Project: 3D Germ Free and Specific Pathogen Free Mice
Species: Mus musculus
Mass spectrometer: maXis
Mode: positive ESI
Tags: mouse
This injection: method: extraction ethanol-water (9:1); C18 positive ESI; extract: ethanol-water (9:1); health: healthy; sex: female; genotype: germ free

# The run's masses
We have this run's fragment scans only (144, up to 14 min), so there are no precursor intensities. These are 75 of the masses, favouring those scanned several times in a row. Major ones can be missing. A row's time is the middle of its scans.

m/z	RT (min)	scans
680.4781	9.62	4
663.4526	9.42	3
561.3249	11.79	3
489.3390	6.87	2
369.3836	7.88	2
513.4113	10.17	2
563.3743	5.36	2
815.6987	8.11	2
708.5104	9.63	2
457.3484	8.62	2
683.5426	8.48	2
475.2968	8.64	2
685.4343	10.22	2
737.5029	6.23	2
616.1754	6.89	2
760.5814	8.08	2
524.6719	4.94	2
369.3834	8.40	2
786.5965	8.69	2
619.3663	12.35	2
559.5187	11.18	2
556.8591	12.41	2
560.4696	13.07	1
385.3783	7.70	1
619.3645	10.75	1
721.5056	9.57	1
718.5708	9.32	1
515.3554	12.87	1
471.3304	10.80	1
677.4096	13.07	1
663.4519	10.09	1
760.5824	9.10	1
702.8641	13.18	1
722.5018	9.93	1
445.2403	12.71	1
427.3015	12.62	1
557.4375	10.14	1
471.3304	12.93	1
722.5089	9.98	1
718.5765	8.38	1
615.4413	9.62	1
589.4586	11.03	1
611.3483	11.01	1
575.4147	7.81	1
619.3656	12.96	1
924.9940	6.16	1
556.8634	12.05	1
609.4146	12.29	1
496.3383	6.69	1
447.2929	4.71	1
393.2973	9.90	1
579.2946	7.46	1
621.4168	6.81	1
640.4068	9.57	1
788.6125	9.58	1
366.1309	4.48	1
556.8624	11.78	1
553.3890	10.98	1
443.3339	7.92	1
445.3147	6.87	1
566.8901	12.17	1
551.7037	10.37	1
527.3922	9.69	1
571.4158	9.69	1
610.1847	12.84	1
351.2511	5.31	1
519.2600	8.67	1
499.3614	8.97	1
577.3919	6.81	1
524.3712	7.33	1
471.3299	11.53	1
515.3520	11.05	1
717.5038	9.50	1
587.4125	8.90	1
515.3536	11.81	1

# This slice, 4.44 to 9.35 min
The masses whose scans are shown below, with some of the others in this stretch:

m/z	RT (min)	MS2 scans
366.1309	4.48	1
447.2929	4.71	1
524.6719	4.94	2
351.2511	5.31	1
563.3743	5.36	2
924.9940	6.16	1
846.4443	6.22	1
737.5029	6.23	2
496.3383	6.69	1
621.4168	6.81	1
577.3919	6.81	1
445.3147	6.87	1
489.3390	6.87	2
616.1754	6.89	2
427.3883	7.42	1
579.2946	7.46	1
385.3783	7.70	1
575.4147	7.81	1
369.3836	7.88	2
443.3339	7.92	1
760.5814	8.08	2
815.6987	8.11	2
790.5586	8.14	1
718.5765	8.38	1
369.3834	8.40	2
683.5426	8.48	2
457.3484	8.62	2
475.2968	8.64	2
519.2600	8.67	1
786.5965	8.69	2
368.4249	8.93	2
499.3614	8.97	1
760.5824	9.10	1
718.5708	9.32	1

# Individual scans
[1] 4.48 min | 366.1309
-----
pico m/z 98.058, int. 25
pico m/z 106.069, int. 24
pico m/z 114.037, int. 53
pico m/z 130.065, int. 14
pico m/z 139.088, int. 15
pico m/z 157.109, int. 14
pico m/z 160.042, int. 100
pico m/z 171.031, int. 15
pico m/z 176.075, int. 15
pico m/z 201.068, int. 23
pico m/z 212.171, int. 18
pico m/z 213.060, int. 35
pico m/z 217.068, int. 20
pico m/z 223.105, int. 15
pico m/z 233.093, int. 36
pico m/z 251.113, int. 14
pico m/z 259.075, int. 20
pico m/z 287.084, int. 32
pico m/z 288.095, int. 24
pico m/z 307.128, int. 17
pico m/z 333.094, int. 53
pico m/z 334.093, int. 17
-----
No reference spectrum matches. Formula: undetermined. Low-mass fragments fit 130.065 C9H8N+.

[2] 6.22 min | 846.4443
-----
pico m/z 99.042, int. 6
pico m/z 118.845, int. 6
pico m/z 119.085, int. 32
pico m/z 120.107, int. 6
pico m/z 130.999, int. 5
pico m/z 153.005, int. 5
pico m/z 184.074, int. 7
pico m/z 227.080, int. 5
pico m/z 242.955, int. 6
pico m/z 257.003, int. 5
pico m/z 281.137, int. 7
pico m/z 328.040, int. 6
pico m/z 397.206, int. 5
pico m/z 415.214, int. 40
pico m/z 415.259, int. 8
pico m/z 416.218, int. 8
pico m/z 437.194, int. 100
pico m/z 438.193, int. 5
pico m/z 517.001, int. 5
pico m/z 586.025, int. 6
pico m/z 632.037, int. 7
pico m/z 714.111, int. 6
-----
Best ion formula, uncertain: C48H64NO12+. This ion alone may not settle the call.
Assigned peaks:
  438.193 C25H28NO6+
  437.194 C26H29O6+
  397.206 C17H33O10+
  281.137 C15H21O5+
  119.085 C9H11+

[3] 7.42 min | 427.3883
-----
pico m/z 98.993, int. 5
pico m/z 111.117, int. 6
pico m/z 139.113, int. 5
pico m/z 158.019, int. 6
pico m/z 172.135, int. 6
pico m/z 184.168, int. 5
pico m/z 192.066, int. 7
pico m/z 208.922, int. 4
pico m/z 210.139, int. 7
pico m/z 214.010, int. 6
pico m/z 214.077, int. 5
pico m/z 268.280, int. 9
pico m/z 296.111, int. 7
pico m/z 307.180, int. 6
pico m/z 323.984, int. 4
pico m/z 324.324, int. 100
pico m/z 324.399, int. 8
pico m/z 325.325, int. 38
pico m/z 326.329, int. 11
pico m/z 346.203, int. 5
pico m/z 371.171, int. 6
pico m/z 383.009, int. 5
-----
Ion C25H51N2O3+, likely [M+H]+ of C25H50N2O3; structure open. A better scan would help confirm this.
Chance of each structure for C25H50N2O3 [M+H]+:
  carboxymethyl-dimethyl-[3-(octadecanoylamino)propyl]azanium, CCCCCCCCCCCCCCCCCC(=O)NCCC[N+](C)(C)CC(=O)[O-], p=0.34
  CC(C)CCCCCCCCCCCCCCC(=O)NCCC[N+](C)(C)CC(=O)[O-], p=0.06
  none of these, p=0.60
Assigned peaks:
  324.324 C21H42NO+
  111.117 C8H15+

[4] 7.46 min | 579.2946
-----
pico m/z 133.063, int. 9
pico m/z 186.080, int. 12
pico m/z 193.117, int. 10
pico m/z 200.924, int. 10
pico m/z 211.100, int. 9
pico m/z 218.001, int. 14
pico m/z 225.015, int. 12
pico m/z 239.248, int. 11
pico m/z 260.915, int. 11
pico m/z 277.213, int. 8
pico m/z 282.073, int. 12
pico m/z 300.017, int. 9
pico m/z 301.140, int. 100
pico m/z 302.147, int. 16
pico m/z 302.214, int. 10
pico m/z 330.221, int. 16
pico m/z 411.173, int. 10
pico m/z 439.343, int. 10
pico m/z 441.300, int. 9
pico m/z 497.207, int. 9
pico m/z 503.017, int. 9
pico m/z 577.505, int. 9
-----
Best ion formula, uncertain: C32H44NaO8+. A better scan would help confirm this.
Assigned peaks:
  301.140 C16H22NaO4+
  277.213 C16H30NaO2+
  225.015 C11H6NaO4+

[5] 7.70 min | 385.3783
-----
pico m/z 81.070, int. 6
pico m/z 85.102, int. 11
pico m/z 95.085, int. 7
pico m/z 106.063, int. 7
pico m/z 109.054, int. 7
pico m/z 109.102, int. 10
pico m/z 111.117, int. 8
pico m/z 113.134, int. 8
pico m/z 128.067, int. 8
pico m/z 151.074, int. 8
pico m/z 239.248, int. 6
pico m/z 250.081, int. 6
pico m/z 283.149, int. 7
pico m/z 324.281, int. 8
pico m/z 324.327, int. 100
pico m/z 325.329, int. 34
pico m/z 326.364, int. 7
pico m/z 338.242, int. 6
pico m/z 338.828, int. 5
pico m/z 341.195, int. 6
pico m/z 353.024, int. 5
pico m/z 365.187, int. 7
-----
Best ion formula, uncertain: C23H49N2O2+.
Chance of each structure for C23H48N2O2 [M+H]+:
  N,N-dimethyl-3-(octadecanoylamino)propan-1-amine oxide, CCCCCCCCCCCCCCCCCC(=O)NCCC[N+](C)(C)[O-], p=0.19
  N-[3-(1-hydroxyethylamino)propyl]octadecanamide, CCCCCCCCCCCCCCCCCC(=O)NCCCNC(C)O, p=0.03
  none of these, p=0.78
Assigned peaks:
  324.327 C21H42NO+ loss of C2H7NO
  239.248 C15H31N2+
  111.117 C8H15+
  95.085 C7H11+
  85.102 C6H13+
  81.070 C6H9+

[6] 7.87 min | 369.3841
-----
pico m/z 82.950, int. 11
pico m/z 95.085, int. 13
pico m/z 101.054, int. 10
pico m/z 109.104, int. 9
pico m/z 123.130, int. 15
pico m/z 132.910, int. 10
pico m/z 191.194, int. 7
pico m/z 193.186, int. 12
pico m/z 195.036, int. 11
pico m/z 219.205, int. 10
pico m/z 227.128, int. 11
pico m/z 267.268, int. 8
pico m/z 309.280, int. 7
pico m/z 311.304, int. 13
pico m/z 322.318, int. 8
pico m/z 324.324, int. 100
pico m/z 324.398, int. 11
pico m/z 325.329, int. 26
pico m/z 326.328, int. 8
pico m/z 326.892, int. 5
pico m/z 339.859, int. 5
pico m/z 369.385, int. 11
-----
Best ion formula, uncertain: C23H49N2O+.

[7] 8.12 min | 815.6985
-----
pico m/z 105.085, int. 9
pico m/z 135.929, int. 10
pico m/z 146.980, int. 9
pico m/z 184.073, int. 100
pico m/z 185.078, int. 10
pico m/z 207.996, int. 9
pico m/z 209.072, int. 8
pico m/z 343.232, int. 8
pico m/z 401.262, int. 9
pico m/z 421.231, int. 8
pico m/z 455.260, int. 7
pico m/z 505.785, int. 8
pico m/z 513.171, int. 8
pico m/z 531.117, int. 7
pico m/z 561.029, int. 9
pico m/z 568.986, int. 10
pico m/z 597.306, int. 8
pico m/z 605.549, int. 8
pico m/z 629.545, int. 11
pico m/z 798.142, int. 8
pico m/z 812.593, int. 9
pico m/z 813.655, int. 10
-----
Ion C47H96N2O6P+, likely [M+H]+ of C47H95N2O6P; structure open.
Assigned peaks:
  184.073 C5H15NO4P+

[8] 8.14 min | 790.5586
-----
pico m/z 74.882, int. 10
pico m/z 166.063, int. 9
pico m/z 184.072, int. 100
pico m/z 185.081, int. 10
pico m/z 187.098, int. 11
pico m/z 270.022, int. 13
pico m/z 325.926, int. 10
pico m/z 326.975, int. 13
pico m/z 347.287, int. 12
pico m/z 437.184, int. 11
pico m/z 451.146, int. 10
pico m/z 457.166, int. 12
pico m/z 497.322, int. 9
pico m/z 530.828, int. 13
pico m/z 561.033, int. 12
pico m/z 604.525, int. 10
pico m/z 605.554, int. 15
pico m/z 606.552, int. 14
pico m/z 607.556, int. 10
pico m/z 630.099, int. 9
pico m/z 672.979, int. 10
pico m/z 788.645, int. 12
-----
The ion is C42H81NO10P+. Class: Glycerophospholipids.
Assigned peaks:
  497.322 C24H50O8P+
  437.184 C18H32NO9P+•
  187.098 C12H13NO+•
  185.081 C9H13O4+
  184.072 C5H15NO4P+
  166.063 C5H13NO3P+

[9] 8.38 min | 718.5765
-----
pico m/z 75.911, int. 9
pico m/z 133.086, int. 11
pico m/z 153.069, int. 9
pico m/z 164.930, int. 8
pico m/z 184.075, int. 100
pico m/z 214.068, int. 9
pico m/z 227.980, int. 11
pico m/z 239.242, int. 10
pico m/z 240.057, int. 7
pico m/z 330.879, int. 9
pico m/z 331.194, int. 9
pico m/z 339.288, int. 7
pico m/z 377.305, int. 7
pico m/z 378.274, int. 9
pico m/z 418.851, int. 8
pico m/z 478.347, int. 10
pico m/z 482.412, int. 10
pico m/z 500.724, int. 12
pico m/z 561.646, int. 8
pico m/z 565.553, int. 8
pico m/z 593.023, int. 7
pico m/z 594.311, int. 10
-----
A weak lead: PC O-32:1, C40H80NO7P, [M+H]+.
Assigned peaks:
  565.553 C37H73O3+
  377.305 C24H41O3+
  339.288 C21H39O3+
  184.075 C12H10NO+

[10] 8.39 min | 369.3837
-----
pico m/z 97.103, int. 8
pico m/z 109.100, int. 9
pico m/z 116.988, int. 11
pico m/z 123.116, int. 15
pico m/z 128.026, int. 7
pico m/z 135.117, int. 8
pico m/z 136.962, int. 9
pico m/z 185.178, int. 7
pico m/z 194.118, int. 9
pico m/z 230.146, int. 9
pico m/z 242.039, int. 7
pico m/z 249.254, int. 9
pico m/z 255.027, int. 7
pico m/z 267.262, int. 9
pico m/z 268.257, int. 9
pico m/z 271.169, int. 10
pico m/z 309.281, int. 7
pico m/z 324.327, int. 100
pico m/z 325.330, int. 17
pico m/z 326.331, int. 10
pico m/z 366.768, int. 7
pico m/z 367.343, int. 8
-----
Ion C23H49N2O+, likely [M+H]+ of C23H48N2O; structure open.
Chance of each structure for C23H48N2O [M+H]+:
  Stearamidopropyl dimethylamine, CCCCCCCCCCCCCCCCCC(=O)NCCCN(C)C, p=0.46
  N-[3-(dimethylamino)propyl]-16-methylheptadecanamide, CC(C)CCCCCCCCCCCCCCC(=O)NCCCN(C)C, p=0.20
  none of these, p=0.34
Assigned peaks:
  324.327 C21H42NO+ loss of C2H7N
  135.117 C10H15+
  123.116 C9H15+

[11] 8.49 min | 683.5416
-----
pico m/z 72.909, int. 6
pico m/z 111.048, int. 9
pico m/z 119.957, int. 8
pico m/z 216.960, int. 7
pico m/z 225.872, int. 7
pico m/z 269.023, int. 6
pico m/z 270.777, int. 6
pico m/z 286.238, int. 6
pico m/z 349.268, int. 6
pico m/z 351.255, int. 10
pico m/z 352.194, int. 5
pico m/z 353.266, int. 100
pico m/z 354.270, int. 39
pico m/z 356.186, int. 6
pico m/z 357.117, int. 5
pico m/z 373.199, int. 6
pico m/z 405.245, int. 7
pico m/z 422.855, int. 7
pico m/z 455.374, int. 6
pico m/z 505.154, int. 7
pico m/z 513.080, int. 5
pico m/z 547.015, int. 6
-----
The ion is C38H76NaO8+. A better scan would help confirm this.
Assigned peaks:
  455.374 C27H51O5+
  405.245 C18H38NaO8+
  353.266 C19H38NaO4+
  351.255 C21H35O4+

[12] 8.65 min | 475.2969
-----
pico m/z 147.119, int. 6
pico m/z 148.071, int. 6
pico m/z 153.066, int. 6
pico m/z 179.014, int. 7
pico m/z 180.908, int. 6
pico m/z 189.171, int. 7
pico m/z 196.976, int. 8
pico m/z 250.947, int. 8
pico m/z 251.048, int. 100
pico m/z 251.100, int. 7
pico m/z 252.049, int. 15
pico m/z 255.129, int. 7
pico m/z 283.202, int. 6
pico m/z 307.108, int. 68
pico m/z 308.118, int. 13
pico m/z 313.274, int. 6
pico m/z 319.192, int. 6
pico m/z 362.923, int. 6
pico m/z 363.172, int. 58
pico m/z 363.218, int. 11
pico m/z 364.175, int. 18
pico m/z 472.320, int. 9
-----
Best ion formula, uncertain: C28H44O4P+.

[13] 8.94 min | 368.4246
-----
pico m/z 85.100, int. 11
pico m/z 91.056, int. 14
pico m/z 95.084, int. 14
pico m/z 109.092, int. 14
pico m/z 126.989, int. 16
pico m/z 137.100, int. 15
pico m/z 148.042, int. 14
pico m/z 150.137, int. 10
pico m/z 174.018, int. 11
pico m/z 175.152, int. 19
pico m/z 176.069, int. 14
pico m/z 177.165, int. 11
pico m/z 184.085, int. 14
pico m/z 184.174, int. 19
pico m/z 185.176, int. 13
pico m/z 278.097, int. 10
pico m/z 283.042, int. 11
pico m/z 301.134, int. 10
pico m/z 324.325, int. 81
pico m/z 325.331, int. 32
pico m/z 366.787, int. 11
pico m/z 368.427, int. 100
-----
Best ion formula, uncertain: C25H54N+. Some main peaks are unassigned, so the spectrum may be mixed.

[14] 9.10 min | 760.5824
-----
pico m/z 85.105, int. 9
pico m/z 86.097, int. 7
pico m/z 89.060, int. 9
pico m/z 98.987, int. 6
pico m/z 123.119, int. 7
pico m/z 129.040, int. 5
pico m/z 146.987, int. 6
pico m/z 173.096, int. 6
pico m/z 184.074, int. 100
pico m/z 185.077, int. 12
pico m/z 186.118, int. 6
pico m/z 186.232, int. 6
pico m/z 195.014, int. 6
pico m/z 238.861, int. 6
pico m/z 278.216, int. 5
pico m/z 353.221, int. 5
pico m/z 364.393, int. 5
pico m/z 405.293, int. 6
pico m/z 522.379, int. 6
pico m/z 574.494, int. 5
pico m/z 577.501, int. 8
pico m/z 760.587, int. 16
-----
Ion C42H83NO8P+, likely [M+H]+ of C42H82NO8P; structure open. Class: Glycerophospholipids.
Assigned peaks:
  760.587 C42H83NO8P+ (precursor)
  574.494 C33H69NO4P+
  364.393 C25H50N+
  184.074 C5H15NO4P+
  173.096 C12H13O+
  86.097 C5H12N+

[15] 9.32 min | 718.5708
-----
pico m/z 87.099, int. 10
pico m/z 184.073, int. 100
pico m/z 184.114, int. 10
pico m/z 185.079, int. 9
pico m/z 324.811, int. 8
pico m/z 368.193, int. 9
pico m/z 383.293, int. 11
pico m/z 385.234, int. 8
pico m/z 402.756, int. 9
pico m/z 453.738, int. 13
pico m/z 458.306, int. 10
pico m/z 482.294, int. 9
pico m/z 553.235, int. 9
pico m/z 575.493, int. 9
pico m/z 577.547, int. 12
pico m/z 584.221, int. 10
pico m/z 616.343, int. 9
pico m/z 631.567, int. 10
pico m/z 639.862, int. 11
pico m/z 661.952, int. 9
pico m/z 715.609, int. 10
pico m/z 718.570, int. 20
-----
The ion is C40H81NO7P+. Class: Glycerophospholipids. A better scan would help confirm this.
Assigned peaks:
  718.570 C40H81NO7P+ (precursor)
  385.234 C17H38O7P+
  184.073 C5H15NO4P+

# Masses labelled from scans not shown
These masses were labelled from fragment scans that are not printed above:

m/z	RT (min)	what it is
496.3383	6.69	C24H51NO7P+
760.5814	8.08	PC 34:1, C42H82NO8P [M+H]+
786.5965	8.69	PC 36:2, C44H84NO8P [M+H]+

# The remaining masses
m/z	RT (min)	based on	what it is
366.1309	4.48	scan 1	no label
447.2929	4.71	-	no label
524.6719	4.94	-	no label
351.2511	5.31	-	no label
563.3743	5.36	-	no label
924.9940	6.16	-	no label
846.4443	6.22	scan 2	tentatively C48H64NO12+
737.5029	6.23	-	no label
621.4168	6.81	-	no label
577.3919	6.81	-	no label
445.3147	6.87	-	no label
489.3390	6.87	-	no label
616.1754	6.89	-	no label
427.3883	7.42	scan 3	probably C25H50N2O3 [M+H]+
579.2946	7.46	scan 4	tentatively C32H44NaO8+
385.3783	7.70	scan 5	tentatively C23H49N2O2+
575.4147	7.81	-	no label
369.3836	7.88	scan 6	tentatively C23H49N2O+
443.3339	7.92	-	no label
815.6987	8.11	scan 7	probably C47H95N2O6P [M+H]+
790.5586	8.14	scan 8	C42H81NO10P+
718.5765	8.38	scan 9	tentatively PC O-32:1, C40H80NO7P [M+H]+
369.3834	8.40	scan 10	probably C23H48N2O [M+H]+
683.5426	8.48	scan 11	probably C38H76NaO8+
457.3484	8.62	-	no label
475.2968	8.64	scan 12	tentatively C28H44O4P+
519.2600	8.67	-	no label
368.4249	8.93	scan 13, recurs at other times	tentatively C25H54N+ (the spectrum may be mixed) (perhaps background, or a peak's tail)
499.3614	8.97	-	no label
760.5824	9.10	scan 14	probably C42H82NO8P [M+H]+
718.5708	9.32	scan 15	probably C40H81NO7P+